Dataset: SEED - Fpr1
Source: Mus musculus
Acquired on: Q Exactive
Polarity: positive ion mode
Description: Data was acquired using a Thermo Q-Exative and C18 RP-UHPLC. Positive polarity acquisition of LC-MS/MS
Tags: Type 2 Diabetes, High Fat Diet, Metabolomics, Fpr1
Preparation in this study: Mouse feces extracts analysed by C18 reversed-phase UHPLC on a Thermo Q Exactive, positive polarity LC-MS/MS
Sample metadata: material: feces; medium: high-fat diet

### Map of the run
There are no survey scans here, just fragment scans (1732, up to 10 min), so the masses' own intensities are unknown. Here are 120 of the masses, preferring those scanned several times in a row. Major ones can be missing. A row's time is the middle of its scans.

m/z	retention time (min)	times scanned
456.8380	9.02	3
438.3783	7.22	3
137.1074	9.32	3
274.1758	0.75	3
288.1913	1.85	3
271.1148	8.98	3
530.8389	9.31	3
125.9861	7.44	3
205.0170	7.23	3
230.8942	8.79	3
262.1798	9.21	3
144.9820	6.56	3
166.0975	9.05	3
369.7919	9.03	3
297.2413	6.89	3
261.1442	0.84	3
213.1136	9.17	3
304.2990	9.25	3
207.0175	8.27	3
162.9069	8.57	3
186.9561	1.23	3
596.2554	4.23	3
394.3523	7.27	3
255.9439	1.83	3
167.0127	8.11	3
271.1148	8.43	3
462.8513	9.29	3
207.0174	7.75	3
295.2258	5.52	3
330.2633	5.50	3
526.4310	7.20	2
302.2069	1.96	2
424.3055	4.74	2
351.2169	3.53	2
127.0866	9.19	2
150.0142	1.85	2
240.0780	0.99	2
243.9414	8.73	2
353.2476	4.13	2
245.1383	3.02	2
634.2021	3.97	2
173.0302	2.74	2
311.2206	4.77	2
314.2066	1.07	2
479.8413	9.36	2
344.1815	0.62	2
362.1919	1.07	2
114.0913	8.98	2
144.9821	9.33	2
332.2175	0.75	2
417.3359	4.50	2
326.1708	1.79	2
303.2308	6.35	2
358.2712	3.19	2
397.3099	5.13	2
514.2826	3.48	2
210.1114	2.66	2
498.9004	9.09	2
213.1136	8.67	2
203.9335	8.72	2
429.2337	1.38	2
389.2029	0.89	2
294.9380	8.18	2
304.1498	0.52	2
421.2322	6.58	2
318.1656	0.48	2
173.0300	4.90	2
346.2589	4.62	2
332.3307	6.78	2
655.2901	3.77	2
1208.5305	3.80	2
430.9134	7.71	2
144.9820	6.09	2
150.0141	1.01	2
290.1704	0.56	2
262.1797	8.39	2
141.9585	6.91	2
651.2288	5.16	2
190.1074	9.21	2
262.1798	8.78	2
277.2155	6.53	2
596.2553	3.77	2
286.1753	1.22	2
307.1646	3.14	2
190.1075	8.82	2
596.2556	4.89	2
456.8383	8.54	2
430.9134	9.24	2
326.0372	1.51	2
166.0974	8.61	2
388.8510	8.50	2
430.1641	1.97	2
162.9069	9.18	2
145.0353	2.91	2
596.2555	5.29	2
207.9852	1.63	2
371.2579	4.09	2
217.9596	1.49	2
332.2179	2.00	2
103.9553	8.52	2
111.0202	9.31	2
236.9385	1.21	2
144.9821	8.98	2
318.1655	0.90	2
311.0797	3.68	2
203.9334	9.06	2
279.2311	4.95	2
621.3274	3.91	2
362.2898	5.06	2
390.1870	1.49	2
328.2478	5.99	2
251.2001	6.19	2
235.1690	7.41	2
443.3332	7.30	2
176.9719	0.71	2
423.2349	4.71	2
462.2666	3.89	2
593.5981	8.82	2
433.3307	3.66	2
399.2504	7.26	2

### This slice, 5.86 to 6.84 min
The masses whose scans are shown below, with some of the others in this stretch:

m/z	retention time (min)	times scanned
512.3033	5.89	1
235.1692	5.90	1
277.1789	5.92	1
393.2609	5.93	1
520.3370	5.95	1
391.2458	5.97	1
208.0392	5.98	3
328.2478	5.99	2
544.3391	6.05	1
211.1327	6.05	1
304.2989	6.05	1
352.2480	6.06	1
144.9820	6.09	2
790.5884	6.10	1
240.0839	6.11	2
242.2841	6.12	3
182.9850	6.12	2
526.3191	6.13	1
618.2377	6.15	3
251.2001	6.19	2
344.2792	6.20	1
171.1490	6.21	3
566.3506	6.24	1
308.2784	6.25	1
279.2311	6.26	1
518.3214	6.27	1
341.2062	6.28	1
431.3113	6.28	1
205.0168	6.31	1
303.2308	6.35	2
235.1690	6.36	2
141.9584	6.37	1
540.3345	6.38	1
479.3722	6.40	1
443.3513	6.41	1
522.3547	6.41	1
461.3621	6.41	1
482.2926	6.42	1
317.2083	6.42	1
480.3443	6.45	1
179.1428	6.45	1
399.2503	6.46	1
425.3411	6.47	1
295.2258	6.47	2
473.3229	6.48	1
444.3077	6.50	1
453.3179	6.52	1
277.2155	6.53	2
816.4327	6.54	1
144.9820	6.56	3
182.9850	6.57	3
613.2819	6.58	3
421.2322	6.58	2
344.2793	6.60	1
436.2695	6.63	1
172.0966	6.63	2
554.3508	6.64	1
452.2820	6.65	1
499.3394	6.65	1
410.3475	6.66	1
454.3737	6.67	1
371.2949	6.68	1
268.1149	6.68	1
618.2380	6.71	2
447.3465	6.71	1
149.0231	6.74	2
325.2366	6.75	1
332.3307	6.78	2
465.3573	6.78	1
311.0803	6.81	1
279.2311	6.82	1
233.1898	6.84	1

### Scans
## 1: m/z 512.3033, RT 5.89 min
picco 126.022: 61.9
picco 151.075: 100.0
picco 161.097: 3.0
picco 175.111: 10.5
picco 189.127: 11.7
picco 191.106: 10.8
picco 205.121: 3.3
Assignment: Tentative composition C27H46NO6S+. Estimated probability 0.84.
Peak formulas, by exact mass: 191.106 C12H15O2+; 189.127 C13H17O+; 175.111 C12H15O+; 151.075 C9H11O2+; 126.022 C2H8NO3S+

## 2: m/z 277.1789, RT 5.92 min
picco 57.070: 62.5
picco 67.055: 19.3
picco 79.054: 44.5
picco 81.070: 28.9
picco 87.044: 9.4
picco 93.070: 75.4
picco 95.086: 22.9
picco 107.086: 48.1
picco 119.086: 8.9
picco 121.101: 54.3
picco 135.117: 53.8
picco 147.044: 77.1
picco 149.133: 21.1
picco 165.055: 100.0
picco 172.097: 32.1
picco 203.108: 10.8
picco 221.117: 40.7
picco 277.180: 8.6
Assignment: [M+H]+ of C17H24O3; best candidate, uncertain: 3,5-Di-tert-butyl-4-hydroxycinnamic acid, (E)-, CC(C)(C)c1cc(C=CC(=O)O)cc(C(C)(C)C)c1O. Estimated probability 0.62.
Peak formulas, by exact mass: 277.180 precursor; 221.117 C13H17O3+; 165.055 C9H9O3+; 149.133 C11H17+; 147.044 C9H7O2+; 135.117 C10H15+; 121.101 C9H13+; 119.086 C9H11+; 107.086 C8H11+; 95.086 C7H11+; 93.070 C7H9+; 87.044 C4H7O2+; 81.070 C6H9+; 79.054 C6H7+; 67.055 C5H7+; 57.070 C4H9+
Candidates for C17H24O3 [M+H]+, with the chance of each: 0.62 3,5-Di-tert-butyl-4-hydroxycinnamic acid, (E)-, CC(C)(C)c1cc(C=CC(=O)O)cc(C(C)(C)C)c1O; 0.04 3-(3,5-ditert-butyl-2-hydroxyphenyl)prop-2-enoic acid, CC(C)(C)c1cc(C=CC(=O)O)c(O)c(C(C)(C)C)c1; 0.03 6,8-ditert-butyl-2-hydroxy-2,3-dihydrochromen-4-one, CC(C)(C)c1cc2c(c(C(C)(C)C)c1)OC(O)CC2=O; 0.31 something else

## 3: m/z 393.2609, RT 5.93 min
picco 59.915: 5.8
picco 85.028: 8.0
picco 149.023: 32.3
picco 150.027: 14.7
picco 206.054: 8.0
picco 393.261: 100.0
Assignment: Tentative composition C21H38NaO5+. This ion alone may not settle the call.

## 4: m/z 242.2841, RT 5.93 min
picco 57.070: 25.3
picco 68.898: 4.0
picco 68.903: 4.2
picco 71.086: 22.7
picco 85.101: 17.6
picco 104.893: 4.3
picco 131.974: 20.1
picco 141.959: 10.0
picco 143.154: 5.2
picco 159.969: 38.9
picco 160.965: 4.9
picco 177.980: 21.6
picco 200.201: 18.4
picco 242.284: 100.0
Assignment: Ion formula C16H36N+; adduct and structure open. A better scan would help confirm this.

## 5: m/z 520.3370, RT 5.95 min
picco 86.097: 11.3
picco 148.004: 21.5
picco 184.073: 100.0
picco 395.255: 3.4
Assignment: Probably LPC 18:2, C26H50NO7P, as [M+H]+. Estimated probability 0.77.
Peak formulas, by exact mass: 184.073 C5H15NO4P+; 86.097 C5H12N+

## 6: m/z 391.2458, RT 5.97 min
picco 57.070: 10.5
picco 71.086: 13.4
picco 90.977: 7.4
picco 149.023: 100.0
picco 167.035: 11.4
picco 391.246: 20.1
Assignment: Tentative composition C21H36NaO5+. This ion alone may not settle the call. Estimated probability 0.55.
Peak formulas, by exact mass: 391.246 precursor; 167.035 C8H7O4+; 149.023 C8H5O3+; 71.086 C5H11+; 57.070 C4H9+

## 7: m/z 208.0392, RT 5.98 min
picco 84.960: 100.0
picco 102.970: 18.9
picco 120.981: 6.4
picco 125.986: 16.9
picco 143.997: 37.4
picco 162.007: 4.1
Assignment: Probably not a sample metabolite as such: calcium adduct ion, CaC7H10N3O2+. Estimated probability 0.80.

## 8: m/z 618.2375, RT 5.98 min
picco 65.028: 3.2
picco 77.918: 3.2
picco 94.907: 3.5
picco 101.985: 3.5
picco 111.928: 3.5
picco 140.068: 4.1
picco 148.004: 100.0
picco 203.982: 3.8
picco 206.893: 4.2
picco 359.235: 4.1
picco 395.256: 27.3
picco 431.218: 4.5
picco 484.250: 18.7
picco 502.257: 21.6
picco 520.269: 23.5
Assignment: [M+Na]+ of C26H45NO10S2; a weak lead is 3-Sulfocholyltaurine, CC(CCC(=O)NCCS(=O)(=O)O)C1CCC2C3C(O)CC4CC(OS(=O)(=O)O)CCC4(C)C3CC(O)C12C or something close to it. Estimated probability 0.51. Class: Steroids and steroid derivatives.
Peak formulas, by exact mass: 520.269 C26H43NNaO6S+; 484.250 C22H39NNaO9+; 140.068 C5H11NNaO2+
Candidates for C26H45NO10S2 [M+Na]+, with the chance of each: 0.14 3-Sulfocholyltaurine, CC(CCC(=O)NCCS(=O)(=O)O)C1CCC2C3C(O)CC4CC(OS(=O)(=O)O)CCC4(C)C3CC(O)C12C; 0.09 CC(CCC(=O)NCCS(=O)(=O)O)C1CCC2C3C(OS(=O)(=O)O)CC4CC(O)CCC4(C)C3CC(O)C12C; 0.07 CC(CCC(=O)NCCS(=O)(=O)O)C1CCC2C3C(OS(=O)(=O)O)C(O)C4CC(O)CCC4(C)C3CCC12C; 0.70 something else

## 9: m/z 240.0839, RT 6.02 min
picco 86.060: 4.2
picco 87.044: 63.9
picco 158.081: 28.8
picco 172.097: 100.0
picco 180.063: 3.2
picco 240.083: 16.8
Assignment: Tentative composition C9H15NNaO5+. This ion alone may not settle the call. Estimated probability 0.87.
Peak formulas, by exact mass: 240.083 precursor; 172.097 C8H14NO3+; 158.081 C7H12NO3+; 87.044 C4H7O2+; 86.060 C4H8NO+

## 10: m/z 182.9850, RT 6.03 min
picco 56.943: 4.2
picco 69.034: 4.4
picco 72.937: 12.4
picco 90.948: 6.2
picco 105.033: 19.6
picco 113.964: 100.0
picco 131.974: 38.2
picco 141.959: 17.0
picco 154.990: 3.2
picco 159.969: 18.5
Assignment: Reads as inorganic or metal-containing ion. Estimated probability 0.80.

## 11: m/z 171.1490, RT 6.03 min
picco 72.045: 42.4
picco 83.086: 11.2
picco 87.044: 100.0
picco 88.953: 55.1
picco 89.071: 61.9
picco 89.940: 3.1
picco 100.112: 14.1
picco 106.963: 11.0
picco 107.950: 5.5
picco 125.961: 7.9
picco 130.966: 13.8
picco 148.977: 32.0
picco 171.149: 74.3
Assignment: C9H19N2O+; most likely C9H18N2O as [M+H]+. No structure assigned. Some main peaks are unassigned, so the spectrum may be mixed.

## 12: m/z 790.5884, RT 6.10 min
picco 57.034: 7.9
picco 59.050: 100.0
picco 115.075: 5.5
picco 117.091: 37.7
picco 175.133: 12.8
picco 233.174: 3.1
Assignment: Likely CC(O)COC(C)COC(C)COC(C)COC(C)COC(C)COC(C)COC(C)COC(C)COC(C)COC(C)COC(C)COC(C)CO (C39H80O14, [M+NH4]+). Estimated probability 0.77. Class: Organooxygen compounds.
Peak formulas, by exact mass: 175.133 C9H19O3+; 117.091 C6H13O2+; 115.075 C6H11O2+; 59.050 C3H7O+; 57.034 C3H5O+
Candidates for C39H80O14 [M+NH4]+, with the chance of each: 0.77 CC(O)COC(C)COC(C)COC(C)COC(C)COC(C)COC(C)COC(C)COC(C)COC(C)COC(C)COC(C)COC(C)CO; 0.23 something else

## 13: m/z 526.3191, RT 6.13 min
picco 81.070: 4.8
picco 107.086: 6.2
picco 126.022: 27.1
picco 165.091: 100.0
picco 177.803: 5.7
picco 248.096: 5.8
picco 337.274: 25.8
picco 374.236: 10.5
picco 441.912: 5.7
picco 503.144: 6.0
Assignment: C28H48NO6S+; most likely C28H47NO6S as [M+H]+. No structure assigned. Estimated probability 0.86. Class: Prenol lipids.
Peak formulas, by exact mass: 374.236 C19H36NO4S+; 337.274 C21H37O3+; 248.096 C10H18NO4S+; 165.091 C10H13O2+; 126.022 C2H8NO3S+; 107.086 C8H11+; 81.070 C6H9+
Candidates for C28H47NO6S [M+H]+, with the chance of each: 0.17 Cc1c(C)c2c(c(C)c1O)CCC(C)(CCCC(C)CCCC(C)CCC(=O)NCCS(=O)(=O)O)O2 (in silico); 0.83 something else

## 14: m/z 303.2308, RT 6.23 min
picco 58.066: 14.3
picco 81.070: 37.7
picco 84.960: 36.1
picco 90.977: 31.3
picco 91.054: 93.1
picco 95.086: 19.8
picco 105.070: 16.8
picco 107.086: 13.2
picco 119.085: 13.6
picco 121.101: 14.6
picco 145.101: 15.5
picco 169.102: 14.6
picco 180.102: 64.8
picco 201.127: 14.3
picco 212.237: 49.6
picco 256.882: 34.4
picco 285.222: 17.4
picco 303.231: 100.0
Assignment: Ion formula C20H31O2+; adduct and structure open. Estimated probability 1.00.
Peak formulas, by exact mass: 303.231 precursor; 285.222 C20H29O+; 201.127 C14H17O+; 145.101 C11H13+; 121.101 C9H13+; 119.085 C9H11+; 107.086 C8H11+; 105.070 C8H9+; 95.086 C7H11+; 91.054 C7H7+; 81.070 C6H9+

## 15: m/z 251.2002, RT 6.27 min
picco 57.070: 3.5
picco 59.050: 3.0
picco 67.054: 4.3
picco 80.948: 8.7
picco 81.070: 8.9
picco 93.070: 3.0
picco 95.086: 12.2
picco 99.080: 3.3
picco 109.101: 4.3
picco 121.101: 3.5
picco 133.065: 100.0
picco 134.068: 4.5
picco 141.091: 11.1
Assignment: C16H27O2+; most likely C16H26O2 as [M+H]+. No structure assigned. Estimated probability 0.82.
Peak formulas, by exact mass: 141.091 C8H13O2+; 133.065 C9H9O+; 109.101 C8H13+; 95.086 C7H11+; 81.070 C6H9+; 67.054 C5H7+

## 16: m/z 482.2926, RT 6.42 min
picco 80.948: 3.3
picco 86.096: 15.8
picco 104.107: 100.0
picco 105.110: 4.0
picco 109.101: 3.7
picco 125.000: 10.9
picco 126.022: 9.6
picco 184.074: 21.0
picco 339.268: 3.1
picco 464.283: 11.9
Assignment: The ion is best explained as C26H44NO5S+.
Peak formulas, by exact mass: 464.283 C26H42NO4S+; 126.022 C2H8NO3S+; 104.107 C5H14NO+; 86.096 C5H12N+

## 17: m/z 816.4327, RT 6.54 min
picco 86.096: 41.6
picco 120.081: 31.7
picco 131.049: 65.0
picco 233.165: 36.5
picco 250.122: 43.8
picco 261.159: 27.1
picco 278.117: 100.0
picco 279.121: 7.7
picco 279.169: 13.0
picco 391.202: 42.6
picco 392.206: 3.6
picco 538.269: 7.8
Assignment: C48H58N5O7+; most likely C48H57N5O7 as [M+H]+. No structure assigned. Estimated probability 0.96. Class: Carboxylic acids and derivatives.
Peak formulas, by exact mass: 538.269 C33H36N3O4+; 391.202 C24H27N2O3+; 279.169 C15H23N2O3+; 278.117 C18H16NO2+; 261.159 C15H21N2O2+; 250.122 C17H16NO+; 233.165 C14H21N2O+; 131.049 C9H7O+; 120.081 C8H10N+; 86.096 C5H12N+
Candidates for C48H57N5O7 [M+H]+, with the chance of each: 0.18 CC(C)CC(NC(=O)C(Cc1ccccc1)NC(=O)C(CC(C)C)NC(=O)C(Cc1ccccc1)NC(=O)C=Cc1ccccc1)C(=O)NC(Cc1ccccc1)C(=O)O (in silico); 0.82 something else

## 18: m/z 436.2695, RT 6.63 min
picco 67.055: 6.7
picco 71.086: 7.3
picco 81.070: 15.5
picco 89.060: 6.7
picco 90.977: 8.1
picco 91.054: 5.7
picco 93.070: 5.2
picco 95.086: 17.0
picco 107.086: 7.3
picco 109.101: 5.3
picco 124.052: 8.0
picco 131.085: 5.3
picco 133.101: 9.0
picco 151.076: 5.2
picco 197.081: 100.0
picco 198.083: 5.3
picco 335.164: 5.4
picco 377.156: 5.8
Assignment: C24H38NO6+; most likely C24H34O6 as [M+NH4]+. No structure assigned. Estimated probability 0.73.
Peak formulas, by exact mass: 197.081 C10H13O4+; 151.076 C9H11O2+; 133.101 C10H13+; 131.085 C10H11+; 109.101 C8H13+; 107.086 C8H11+; 95.086 C7H11+; 93.070 C7H9+; 91.054 C7H7+; 81.070 C6H9+; 71.086 C5H11+; 67.055 C5H7+

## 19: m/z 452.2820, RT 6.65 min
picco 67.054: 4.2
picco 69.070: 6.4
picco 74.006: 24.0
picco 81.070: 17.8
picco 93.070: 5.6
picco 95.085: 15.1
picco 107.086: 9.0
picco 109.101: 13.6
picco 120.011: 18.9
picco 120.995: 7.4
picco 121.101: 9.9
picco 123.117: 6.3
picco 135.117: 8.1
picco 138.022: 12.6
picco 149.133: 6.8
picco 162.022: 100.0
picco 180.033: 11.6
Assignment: [M+H]+ of C25H41NO4S; best candidate, uncertain: CC(=O)NC(CS(=O)CC=C(C)CCC=C(C)CCC=C(C)CCC=C(C)C)C(=O)O. Estimated probability 0.53.
Peak formulas, by exact mass: 180.033 C5H10NO4S+; 162.022 C5H8NO3S+; 149.133 C11H17+; 138.022 C3H8NO3S+; 135.117 C10H15+; 123.117 C9H15+; 121.101 C9H13+; 120.995 C3H5O3S+; 120.011 C3H6NO2S+; 109.101 C8H13+; 107.086 C8H11+; 95.085 C7H11+; 93.070 C7H9+; 81.070 C6H9+; 74.006 C2H4NS+; 69.070 C5H9+; 67.054 C5H7+
Candidates for C25H41NO4S [M+H]+, with the chance of each: 0.53 CC(=O)NC(CS(=O)CC=C(C)CCC=C(C)CCC=C(C)CCC=C(C)C)C(=O)O; 0.47 something else

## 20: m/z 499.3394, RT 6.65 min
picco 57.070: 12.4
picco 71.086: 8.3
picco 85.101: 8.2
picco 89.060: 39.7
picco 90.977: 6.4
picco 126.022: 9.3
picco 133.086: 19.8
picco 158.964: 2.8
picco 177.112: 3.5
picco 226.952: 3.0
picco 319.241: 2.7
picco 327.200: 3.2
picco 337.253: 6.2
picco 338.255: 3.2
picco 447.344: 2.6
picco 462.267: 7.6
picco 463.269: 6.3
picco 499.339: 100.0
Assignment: Small ions: 133.086 C6H13O3+, 89.060 C4H9O2+, 85.101 C6H13+, 71.086 C5H11+, 57.070 C4H9+. Possible markers: 133.086 (polyethylene glycol unit), 89.060 (polyethylene glycol unit). Formula: undetermined. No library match.

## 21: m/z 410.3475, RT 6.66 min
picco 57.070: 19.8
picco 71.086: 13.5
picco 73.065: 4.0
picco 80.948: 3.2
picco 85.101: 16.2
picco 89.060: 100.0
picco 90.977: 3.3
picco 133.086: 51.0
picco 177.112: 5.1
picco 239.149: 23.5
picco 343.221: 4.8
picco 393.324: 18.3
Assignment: [M+NH4]+ of C21H44O6; a weak lead is 2-[2-[2-[2-(2-undecoxyethoxy)ethoxy]ethoxy]ethoxy]ethanol, CCCCCCCCCCCOCCOCCOCCOCCOCCO or something close to it. Estimated probability 0.57. Class: Organooxygen compounds.
Peak formulas, by exact mass: 239.149 C10H23O6+; 85.101 C6H13+; 73.065 C4H9O+; 71.086 C5H11+; 57.070 C4H9+

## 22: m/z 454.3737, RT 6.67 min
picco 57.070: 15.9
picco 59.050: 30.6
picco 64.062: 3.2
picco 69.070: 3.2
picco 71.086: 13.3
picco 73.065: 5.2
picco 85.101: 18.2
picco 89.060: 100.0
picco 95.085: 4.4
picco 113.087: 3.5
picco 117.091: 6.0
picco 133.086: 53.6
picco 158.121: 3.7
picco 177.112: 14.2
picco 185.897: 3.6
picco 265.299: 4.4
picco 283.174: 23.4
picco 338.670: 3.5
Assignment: [M+NH4]+ of C23H48O7; a weak lead is CCCCCCCCCCCOCCOCCOCCOCCOCCOCCO or something close to it. Estimated probability 0.65. Class: Organooxygen compounds.
Peak formulas, by exact mass: 283.174 C12H27O7+; 177.112 C8H17O4+; 133.086 C6H13O3+; 117.091 C6H13O2+; 95.085 C7H11+; 89.060 C4H9O2+; 85.101 C6H13+; 73.065 C4H9O+; 71.086 C5H11+; 59.050 C3H7O+; 57.070 C4H9+

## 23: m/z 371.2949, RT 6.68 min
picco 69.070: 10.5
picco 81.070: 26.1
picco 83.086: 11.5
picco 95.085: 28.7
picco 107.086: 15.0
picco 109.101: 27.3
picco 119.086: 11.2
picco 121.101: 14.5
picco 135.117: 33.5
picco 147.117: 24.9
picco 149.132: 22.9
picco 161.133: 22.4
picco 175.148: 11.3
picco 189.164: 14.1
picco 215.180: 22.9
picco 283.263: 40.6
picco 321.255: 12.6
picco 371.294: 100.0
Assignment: Likely Methyl Deoxycholate, COC(=O)CCC(C)C1CCC2C3CCC4CC(O)CCC4(C)C3CC(O)C12C or a close isomer (C25H42O4, [M+H-2H2O]+). Estimated probability 0.80. Class: Steroids and steroid derivatives.
Peak formulas, by exact mass: 371.294 precursor; 283.263 C18H35O2+; 215.180 C16H23+; 189.164 C14H21+; 175.148 C13H19+; 149.132 C11H17+; 147.117 C11H15+; 135.117 C10H15+; 121.101 C9H13+; 119.086 C9H11+; 109.101 C8H13+; 107.086 C8H11+; 95.085 C7H11+; 83.086 C6H11+; 81.070 C6H9+; 69.070 C5H9+
Candidates, with the chance of each: 0.46 Methyl Deoxycholate, COC(=O)CCC(C)C1CCC2C3CCC4CC(O)CCC4(C)C3CC(O)C12C as [M+H-2H2O]+; 0.06 COC(=O)CCC(C)C1CCC2C3C(O)CC4CC(O)CCC4(C)C3CCC12C as [M+H-2H2O]+; 0.05 COC(=O)CCC(C)C1CCC2C3CCC4C=CCCC4(C)C3CC(O)C12C as [M+H-H2O]+; 0.05 COC(=O)CCC(C)C1CCC2C3CCC4CC(O)CCC4(C)C3C(O)CC12C as [M+H-2H2O]+; 0.03 CC(CCC(=O)O)C1(C)CCC2C3C(O)CC4CC(O)CCC4(C)C3CCC21C as [M+H-2H2O]+; 0.35 something else

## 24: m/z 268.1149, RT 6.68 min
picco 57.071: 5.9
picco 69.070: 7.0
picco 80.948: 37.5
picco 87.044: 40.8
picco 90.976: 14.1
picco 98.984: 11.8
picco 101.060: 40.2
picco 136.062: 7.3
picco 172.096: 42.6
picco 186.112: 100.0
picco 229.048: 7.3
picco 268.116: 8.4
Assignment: Small ions: 87.044 C4H7O2+, 69.070 C5H9+, 57.071 C4H9+. Formula candidates: C11H19NNaO5+ 0.12. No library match.

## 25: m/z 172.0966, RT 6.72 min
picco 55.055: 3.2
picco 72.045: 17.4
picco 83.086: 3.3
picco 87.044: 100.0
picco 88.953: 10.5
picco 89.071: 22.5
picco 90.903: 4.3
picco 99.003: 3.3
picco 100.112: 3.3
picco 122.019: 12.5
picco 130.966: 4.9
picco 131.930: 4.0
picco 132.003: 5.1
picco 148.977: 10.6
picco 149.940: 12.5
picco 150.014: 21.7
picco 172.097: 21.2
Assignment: Tentative composition C8H14NO3+. Estimated probability 0.72.
Peak formulas, by exact mass: 172.097 precursor; 87.044 C4H7O2+; 72.045 C3H6NO+

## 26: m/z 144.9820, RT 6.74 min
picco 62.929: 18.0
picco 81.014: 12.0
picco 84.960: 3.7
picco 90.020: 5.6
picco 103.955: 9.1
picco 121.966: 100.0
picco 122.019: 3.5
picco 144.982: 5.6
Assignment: Reads as inorganic or metal-containing ion. Estimated probability 0.80.

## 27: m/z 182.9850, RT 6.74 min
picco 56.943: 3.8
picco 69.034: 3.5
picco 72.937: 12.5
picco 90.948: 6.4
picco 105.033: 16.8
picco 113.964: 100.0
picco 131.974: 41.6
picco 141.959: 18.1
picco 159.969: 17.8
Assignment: Reads as inorganic or metal-containing ion. Estimated probability 0.80.

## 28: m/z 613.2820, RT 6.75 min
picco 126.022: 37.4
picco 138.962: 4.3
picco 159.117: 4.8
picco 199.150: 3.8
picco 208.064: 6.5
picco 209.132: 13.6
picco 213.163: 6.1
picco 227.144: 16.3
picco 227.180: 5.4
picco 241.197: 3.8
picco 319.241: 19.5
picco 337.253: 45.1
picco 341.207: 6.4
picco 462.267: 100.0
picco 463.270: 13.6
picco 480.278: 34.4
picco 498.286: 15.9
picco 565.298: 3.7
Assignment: Ion formula C26H49N2O10S2+; adduct and structure open.

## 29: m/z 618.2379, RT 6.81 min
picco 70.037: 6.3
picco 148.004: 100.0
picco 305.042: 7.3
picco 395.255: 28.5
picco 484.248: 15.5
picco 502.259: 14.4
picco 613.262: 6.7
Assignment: [M+Na]+ of C26H45NO10S2; a weak lead is 3-Sulfocholyltaurine, CC(CCC(=O)NCCS(=O)(=O)O)C1CCC2C3C(O)CC4CC(OS(=O)(=O)O)CCC4(C)C3CC(O)C12C or something close to it. Estimated probability 0.51. Class: Steroids and steroid derivatives.
Candidates for C26H45NO10S2 [M+Na]+, with the chance of each: 0.13 3-Sulfocholyltaurine, CC(CCC(=O)NCCS(=O)(=O)O)C1CCC2C3C(O)CC4CC(OS(=O)(=O)O)CCC4(C)C3CC(O)C12C; 0.09 CC(CCC(=O)NCCS(=O)(=O)O)C1CCC2C3C(OS(=O)(=O)O)CC4CC(O)CCC4(C)C3CC(O)C12C; 0.07 CC(CCC(=O)NCCS(=O)(=O)O)C1CCC2C3C(OS(=O)(=O)O)C(O)C4CC(O)CCC4(C)C3CCC12C; 0.71 something else

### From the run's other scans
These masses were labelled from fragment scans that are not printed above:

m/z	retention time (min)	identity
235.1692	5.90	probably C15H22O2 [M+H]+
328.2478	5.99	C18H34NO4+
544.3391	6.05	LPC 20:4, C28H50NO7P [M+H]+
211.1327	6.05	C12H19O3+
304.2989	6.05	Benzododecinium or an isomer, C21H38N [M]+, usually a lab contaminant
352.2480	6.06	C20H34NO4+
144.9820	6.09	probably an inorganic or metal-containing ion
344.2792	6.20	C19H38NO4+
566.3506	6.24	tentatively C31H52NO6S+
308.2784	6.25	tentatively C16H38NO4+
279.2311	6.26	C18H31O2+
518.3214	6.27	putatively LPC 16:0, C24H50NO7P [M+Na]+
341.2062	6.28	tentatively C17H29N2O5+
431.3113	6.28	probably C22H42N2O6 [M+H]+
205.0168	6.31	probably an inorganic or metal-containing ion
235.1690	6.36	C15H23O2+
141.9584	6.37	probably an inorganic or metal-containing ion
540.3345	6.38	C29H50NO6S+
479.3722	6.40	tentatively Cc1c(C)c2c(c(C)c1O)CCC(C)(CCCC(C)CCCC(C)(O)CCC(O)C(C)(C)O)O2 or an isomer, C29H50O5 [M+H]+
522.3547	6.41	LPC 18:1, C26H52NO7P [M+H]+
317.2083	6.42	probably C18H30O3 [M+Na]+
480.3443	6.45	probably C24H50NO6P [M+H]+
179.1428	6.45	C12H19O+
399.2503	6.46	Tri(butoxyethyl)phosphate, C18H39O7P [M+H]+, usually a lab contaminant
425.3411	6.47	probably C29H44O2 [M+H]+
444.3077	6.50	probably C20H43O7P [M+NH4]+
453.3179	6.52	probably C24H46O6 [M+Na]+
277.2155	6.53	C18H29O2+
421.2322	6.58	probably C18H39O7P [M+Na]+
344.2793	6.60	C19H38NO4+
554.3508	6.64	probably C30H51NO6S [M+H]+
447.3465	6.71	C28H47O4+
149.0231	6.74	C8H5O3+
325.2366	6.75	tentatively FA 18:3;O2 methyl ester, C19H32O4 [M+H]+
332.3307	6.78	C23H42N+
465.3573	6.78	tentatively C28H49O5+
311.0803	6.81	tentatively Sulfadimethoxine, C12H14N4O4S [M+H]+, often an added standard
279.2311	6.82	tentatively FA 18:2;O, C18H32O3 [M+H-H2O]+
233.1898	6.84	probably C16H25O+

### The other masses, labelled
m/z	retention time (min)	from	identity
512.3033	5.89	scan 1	tentatively C27H46NO6S+
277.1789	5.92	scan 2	tentatively 3,5-Di-tert-butyl-4-hydroxycinnamic acid, (E)-, C17H24O3 [M+H]+, usually a lab contaminant
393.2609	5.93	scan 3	tentatively C21H38NaO5+
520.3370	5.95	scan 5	likely LPC 18:2, C26H50NO7P [M+H]+
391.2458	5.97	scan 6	tentatively C21H36NaO5+
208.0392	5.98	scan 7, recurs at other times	probably a calcium adduct ion (perhaps background, or a peak's tail)
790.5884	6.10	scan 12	likely CC(O)COC(C)COC(C)COC(C)COC(C)COC(C)COC(C)COC(C)COC(C)COC(C)COC(C)COC(C)COC(C)CO, C39H80O14 [M+NH4]+, usually a lab contaminant
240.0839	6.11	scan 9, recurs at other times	tentatively C9H15NNaO5+ (perhaps background, or a peak's tail)
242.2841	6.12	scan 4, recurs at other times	probably C16H36N+ (perhaps background, or a peak's tail)
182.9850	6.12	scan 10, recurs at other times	probably an inorganic or metal-containing ion (perhaps background, or a peak's tail)
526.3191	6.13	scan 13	probably C28H47NO6S [M+H]+
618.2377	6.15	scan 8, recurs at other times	tentatively 3-Sulfocholyltaurine or an isomer, C26H45NO10S2 [M+Na]+ (perhaps background, or a peak's tail)
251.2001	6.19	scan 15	probably C16H26O2 [M+H]+
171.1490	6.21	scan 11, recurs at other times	probably C9H18N2O [M+H]+ (the spectrum may be mixed) (perhaps background, or a peak's tail)
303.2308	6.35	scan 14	C20H31O2+
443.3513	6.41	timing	probably [M+H-2H2O]+ of the molecule that gives 479.3722 (C29H50O5)
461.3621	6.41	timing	probably [M+H-H2O]+ of the molecule that gives 479.3722 (C29H50O5)
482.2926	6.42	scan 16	C26H44NO5S+
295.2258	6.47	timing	probably [M+H]+ of the molecule that gives 317.2083 (C18H30O3)
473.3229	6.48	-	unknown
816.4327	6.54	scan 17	probably C48H57N5O7 [M+H]+
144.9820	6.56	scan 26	probably an inorganic or metal-containing ion
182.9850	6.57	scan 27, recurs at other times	probably an inorganic or metal-containing ion (perhaps background, or a peak's tail)
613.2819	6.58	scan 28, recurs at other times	probably C26H49N2O10S2+ (perhaps background, or a peak's tail)
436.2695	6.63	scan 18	probably C24H34O6 [M+NH4]+
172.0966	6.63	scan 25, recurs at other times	tentatively C8H14NO3+ (perhaps background, or a peak's tail)
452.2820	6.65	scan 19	tentatively CC(=O)NC(CS(=O)CC=C(C)CCC=C(C)CCC=C(C)CCC=C(C)C)C(=O)O, C25H41NO4S [M+H]+
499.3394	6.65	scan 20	unknown
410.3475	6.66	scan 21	tentatively 2-[2-[2-[2-(2-undecoxyethoxy)ethoxy]ethoxy]ethoxy]ethanol or an isomer, C21H44O6 [M+NH4]+, usually a lab contaminant
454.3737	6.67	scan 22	tentatively CCCCCCCCCCCOCCOCCOCCOCCOCCOCCO or an isomer, C23H48O7 [M+NH4]+, usually a lab contaminant
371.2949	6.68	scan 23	likely Methyl Deoxycholate or an isomer, C25H42O4 [M+H-2H2O]+
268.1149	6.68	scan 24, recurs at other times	unknown (perhaps background, or a peak's tail)
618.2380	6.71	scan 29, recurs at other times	tentatively 3-Sulfocholyltaurine or an isomer, C26H45NO10S2 [M+Na]+ (perhaps background, or a peak's tail)

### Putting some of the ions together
- At 6.40 min, 3 masses probably come from one molecule, tentatively Cc1c(C)c2c(c(C)c1O)CCC(C)(CCCC(C)CCCC(C)(O)CCC(O)C(C)(C)O)O2 or an isomer (C29H50O5): 479.3722 [M+H]+, 461.3621 [M+H-H2O]+ and 443.3513 [M+H-2H2O]+.
- At 6.42 min, 2 masses probably come from one molecule, C18H30O3: 317.2083 [M+Na]+ and 295.2258 [M+H]+.